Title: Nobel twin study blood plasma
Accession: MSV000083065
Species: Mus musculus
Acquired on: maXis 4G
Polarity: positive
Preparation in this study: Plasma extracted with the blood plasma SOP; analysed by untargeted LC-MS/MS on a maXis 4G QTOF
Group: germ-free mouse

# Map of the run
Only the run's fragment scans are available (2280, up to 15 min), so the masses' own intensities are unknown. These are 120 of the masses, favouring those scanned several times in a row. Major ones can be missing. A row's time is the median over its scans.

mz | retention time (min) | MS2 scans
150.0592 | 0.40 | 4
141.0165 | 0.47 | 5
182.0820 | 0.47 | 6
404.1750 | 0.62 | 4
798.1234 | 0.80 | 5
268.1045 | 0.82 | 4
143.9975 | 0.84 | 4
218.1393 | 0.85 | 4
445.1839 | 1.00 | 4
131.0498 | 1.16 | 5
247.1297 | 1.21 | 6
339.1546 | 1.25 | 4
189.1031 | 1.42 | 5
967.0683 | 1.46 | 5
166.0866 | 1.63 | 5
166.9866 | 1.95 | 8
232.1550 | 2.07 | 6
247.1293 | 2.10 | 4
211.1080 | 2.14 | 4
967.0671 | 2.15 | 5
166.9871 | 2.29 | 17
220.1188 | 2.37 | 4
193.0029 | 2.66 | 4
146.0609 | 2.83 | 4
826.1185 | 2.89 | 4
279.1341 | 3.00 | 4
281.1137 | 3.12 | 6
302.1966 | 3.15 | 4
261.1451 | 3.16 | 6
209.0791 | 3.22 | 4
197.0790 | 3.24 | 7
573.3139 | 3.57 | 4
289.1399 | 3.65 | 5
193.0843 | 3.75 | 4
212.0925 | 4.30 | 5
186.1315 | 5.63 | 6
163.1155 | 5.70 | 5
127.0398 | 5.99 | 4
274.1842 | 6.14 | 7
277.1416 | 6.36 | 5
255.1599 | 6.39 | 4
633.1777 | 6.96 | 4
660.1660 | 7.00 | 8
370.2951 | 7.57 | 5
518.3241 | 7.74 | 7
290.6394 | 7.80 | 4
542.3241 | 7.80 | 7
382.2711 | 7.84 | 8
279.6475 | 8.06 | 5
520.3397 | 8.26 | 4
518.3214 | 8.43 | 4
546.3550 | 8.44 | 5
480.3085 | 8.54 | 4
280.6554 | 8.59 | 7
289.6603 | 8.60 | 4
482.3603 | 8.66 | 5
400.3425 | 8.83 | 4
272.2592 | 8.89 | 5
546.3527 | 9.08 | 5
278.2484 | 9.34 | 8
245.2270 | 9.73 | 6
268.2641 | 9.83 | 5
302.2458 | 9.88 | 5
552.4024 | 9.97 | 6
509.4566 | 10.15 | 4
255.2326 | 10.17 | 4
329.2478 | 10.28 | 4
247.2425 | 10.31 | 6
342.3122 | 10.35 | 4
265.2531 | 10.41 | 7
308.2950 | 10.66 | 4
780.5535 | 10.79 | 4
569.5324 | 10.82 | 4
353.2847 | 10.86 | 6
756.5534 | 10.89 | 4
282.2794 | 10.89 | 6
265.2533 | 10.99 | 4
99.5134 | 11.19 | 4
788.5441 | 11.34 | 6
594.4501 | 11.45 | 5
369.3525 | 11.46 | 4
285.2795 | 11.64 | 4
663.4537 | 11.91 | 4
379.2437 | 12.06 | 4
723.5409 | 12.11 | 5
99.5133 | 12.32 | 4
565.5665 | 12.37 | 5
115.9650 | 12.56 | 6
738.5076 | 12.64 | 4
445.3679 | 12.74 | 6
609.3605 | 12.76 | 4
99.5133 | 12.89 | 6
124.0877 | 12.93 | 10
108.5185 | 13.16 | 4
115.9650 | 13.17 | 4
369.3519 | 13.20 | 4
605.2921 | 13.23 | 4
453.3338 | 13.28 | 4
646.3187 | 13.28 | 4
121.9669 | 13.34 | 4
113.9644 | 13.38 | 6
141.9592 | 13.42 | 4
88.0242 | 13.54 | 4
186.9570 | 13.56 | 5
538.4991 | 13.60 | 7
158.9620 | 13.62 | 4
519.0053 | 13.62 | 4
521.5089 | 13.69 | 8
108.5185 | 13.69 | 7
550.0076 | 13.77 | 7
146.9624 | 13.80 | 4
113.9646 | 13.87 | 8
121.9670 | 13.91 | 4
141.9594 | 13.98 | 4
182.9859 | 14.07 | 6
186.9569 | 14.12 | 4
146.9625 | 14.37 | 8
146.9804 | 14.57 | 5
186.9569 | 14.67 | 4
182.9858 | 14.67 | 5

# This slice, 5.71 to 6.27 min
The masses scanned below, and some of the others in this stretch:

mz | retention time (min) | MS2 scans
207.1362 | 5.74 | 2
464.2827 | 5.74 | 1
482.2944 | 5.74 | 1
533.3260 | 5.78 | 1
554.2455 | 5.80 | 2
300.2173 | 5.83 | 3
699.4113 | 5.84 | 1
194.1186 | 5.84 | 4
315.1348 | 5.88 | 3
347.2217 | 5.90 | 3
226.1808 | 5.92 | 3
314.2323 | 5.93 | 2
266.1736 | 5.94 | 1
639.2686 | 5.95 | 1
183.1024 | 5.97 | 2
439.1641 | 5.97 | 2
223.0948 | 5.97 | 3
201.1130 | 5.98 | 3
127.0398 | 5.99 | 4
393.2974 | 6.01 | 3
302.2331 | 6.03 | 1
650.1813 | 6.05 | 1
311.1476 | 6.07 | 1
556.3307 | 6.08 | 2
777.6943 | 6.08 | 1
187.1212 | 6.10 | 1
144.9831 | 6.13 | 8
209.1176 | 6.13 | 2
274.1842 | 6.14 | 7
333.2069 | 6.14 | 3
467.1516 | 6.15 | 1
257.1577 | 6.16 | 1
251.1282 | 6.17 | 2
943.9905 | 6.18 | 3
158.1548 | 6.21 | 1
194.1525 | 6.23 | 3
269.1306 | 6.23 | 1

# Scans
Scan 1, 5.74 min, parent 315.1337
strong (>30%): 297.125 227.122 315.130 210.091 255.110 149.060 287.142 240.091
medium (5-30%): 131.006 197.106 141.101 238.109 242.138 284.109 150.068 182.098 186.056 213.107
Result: Mass differences fit H2O to 297.125. Formula: undetermined. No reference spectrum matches.

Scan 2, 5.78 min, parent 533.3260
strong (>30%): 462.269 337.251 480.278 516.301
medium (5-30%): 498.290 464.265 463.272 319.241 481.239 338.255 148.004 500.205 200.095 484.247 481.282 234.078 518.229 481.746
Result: [M+NH4]+ of C26H45NO7S; probably Taurocholic acid, CC(CCC(=O)NCCS(=O)(=O)O)C1CCC2C3C(O)CC4CC(O)CCC4(C)C3CC(O)C12C or a near isomer.
Peak formulas, by exact mass: 516.301 C26H46NO7S+ (loss of NH3); 498.290 C26H44NO6S+ (loss of H2O + NH3); 462.269 C26H40NO4S+; 337.251 C19H33N2O3+; 234.078 C12H12NO4+; 200.095 C12H12N2O+•
Candidates for C26H45NO7S [M+NH4]+, with the chance of each: Taurocholic acid, CC(CCC(=O)NCCS(=O)(=O)O)C1CCC2C3C(O)CC4CC(O)CCC4(C)C3CC(O)C12C, p=40%; CC(CCC(=O)NCCS(=O)(=O)O)C1CCC2C3(O)CCC4CC(O)CCC4(C)C3CC(O)C12C, p=9%; CC(CCC(=O)NCCS(=O)(=O)O)C1CCC2C3C(O)CC4CC(O)CCC4(C)C3(O)CCC12C, p=5%; CC1CC(O)CC2CC(O)C3C(CC(O)C4(C)C(C(C)CCC(=O)NCCS(=O)(=O)O)CCC34)C12, p=5%; CC(CCC(=O)NCCS(=O)(=O)O)C1C(O)CC2C3C(O)CC4CC(O)CCC4(C)C3CCC21C, p=4%; other, p=37%

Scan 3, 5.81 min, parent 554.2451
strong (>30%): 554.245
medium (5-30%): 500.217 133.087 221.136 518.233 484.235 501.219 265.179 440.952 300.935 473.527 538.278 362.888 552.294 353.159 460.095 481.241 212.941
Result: Mass differences fit 3 H2O to 500.217. By mass alone: 133.087 C6H13O3+. Possible markers: 133.087 (polyethylene glycol unit). Formula: undetermined. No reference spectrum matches.

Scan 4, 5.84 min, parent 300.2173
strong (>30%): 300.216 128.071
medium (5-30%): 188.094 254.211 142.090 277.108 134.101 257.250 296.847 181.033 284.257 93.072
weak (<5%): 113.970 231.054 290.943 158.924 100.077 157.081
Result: By mass alone: 100.077 C5H10NO+. Formula: undetermined. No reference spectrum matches.

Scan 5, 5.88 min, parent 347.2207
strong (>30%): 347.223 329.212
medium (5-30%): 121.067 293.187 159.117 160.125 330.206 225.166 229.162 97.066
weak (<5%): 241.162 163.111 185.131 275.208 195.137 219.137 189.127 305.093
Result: Ion formula probably C21H31O4+.

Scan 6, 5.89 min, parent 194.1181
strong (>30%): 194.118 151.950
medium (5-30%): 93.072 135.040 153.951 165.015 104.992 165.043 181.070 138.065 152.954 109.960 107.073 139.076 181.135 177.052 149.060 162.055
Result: Ion formula probably C11H16NO2+. A better scan would help confirm this. Much of the strong signal is not assigned to this ion.

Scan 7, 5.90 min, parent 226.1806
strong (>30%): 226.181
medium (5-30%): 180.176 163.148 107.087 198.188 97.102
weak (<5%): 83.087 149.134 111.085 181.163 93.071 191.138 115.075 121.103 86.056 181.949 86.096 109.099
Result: The ion is C13H24NO2+. A better scan would help confirm this.

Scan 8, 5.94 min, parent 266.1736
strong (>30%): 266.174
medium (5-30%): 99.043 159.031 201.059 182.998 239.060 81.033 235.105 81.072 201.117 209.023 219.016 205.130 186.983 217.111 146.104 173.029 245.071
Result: Ion formula probably C13H25NNaO3+. Another ion of the same compound would help confirm this.

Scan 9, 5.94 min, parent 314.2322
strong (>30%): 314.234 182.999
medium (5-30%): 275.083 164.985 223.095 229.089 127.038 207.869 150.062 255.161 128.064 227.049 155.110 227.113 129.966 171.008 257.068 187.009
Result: Ion formula probably C17H32NO4+. A better scan would help confirm this. Much of the strong signal is not assigned to this ion.

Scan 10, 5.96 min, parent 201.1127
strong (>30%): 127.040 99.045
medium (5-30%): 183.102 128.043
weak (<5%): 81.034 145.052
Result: Ion formula probably C10H17O4+. Another ion of the same compound would help confirm this.
Peak formulas, by exact mass: 183.102 C10H15O3+ (loss of H2O); 127.040 C6H7O3+ (loss of C4H10O); 99.045 C5H7O2+

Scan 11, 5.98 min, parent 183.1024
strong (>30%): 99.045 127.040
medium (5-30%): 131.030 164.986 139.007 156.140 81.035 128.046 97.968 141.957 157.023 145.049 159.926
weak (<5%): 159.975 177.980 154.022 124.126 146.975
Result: Ion formula probably C10H15O3+. Possibly formed in the source.
Peak formulas, by exact mass: 127.040 C6H7O3+ (loss of C4H8); 99.045 C5H7O2+ (loss of C5H8O); 81.035 C5H5O+

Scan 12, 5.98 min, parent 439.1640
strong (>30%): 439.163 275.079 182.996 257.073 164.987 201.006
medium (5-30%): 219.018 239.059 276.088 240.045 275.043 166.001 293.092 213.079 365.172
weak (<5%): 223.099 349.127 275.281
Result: Ranked ion formulas (unconfirmed): C19H27N4O6S+ 0.20. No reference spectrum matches.

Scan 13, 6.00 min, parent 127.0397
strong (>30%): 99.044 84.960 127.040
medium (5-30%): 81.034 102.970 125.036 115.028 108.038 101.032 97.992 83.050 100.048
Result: Mass differences fit CO to 99.044, CH2O2 to 81.034. By mass alone: 99.044 C5H7O2+, 83.050 C5H7O+, 81.034 C5H5O+. Formula: undetermined. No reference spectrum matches.

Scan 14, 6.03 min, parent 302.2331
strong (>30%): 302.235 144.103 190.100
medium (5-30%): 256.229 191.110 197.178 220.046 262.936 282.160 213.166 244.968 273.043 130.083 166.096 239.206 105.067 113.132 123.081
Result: Ion formula probably C16H32NO4+. Much of the strong signal is not assigned to this ion.

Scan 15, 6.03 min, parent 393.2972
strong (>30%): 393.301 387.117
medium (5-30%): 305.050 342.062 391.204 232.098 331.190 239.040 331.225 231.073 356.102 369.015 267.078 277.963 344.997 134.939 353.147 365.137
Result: The ion is C22H42NaO4+. Another ion of the same compound would help confirm this. Much of the strong signal is not assigned to this ion.

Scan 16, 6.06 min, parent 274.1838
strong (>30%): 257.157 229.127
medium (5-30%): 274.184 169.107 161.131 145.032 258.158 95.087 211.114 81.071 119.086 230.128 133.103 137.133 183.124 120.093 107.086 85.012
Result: Mass differences fit C2H7N to 229.127. By mass alone: 137.133 C10H17+, 95.087 C7H11+. Formula: undetermined. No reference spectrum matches.

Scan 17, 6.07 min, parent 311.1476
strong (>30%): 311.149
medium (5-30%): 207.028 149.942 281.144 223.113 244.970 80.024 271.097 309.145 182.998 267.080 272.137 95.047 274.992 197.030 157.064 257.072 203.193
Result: By mass alone: 80.024 C3H2N3+. Formula: undetermined. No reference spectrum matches.

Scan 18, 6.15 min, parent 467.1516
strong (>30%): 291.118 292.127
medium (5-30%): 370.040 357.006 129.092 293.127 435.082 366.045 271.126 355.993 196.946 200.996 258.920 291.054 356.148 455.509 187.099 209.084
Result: By mass alone: 129.092 C7H13O2+. Formula: undetermined. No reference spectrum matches.

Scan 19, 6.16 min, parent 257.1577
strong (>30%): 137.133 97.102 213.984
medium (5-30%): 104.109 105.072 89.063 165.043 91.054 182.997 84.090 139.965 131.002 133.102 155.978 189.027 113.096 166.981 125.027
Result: By mass alone: 137.133 C10H17+, 97.102 C7H13+. Formula: undetermined. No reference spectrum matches.

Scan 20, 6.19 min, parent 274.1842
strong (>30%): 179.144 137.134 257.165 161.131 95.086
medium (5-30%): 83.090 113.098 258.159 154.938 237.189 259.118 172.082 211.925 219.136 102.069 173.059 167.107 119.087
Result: By mass alone: 95.086 C7H11+. Formula: undetermined. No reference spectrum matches.

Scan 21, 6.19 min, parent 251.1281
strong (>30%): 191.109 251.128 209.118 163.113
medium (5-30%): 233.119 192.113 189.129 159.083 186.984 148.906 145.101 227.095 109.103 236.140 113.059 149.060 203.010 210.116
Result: Mass differences fit H2O to 233.119, C2H2O to 209.118, C2H4O2 to 191.109. By mass alone: 163.113 C11H15O+. Formula: undetermined. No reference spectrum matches.

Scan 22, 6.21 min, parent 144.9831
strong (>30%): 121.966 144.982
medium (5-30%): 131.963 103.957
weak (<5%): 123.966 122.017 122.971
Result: Reads as chromium adduct ion (CrC2H7NO3+). A better scan would help confirm this.

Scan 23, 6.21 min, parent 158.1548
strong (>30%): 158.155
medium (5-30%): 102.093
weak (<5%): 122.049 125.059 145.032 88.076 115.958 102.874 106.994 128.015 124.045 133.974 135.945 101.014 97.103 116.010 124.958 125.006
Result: Mass differences fit C4H8 to 102.093. By mass alone: 88.076 C4H10NO+. Formula: undetermined. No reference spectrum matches.

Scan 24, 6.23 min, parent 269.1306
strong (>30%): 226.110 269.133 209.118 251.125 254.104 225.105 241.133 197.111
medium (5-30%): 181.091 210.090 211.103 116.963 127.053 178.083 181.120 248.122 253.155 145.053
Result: Formula: undetermined. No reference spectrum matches.

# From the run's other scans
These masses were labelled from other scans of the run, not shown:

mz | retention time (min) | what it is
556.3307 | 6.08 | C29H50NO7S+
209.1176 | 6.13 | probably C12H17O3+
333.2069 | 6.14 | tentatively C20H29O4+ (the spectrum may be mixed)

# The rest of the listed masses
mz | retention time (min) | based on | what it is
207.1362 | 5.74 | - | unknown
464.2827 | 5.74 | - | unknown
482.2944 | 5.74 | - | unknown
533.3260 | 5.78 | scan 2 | likely Taurocholic acid or an isomer, C26H45NO7S [M+NH4]+
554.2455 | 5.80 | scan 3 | unknown
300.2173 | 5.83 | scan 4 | unknown
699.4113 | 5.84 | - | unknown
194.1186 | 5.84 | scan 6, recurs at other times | tentatively C11H16NO2+ (the spectrum may be mixed) (perhaps background, or a peak's tail)
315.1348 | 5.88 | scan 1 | unknown
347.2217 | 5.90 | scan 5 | tentatively C21H31O4+
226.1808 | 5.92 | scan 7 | probably C13H24NO2+
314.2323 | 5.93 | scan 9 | tentatively C17H32NO4+ (the spectrum may be mixed)
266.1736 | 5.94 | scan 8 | tentatively C13H25NNaO3+
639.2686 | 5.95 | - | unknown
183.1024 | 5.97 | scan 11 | tentatively C10H15O3+
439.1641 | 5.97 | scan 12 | unknown
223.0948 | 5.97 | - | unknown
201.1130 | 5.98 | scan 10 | tentatively C10H17O4+
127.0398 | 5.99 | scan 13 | unknown
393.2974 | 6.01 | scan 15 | probably C22H42NaO4+ (the spectrum may be mixed)
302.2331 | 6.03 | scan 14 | tentatively C16H32NO4+ (the spectrum may be mixed)
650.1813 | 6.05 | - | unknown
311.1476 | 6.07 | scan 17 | unknown
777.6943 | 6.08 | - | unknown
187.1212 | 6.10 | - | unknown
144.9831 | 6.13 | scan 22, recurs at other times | probably a chromium adduct ion (perhaps background, or a peak's tail)
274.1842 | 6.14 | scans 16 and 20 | unknown
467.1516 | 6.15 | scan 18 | unknown
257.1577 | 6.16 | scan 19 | unknown
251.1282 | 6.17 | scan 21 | unknown
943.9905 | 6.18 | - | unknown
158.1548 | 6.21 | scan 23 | unknown
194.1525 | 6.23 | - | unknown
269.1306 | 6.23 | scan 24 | unknown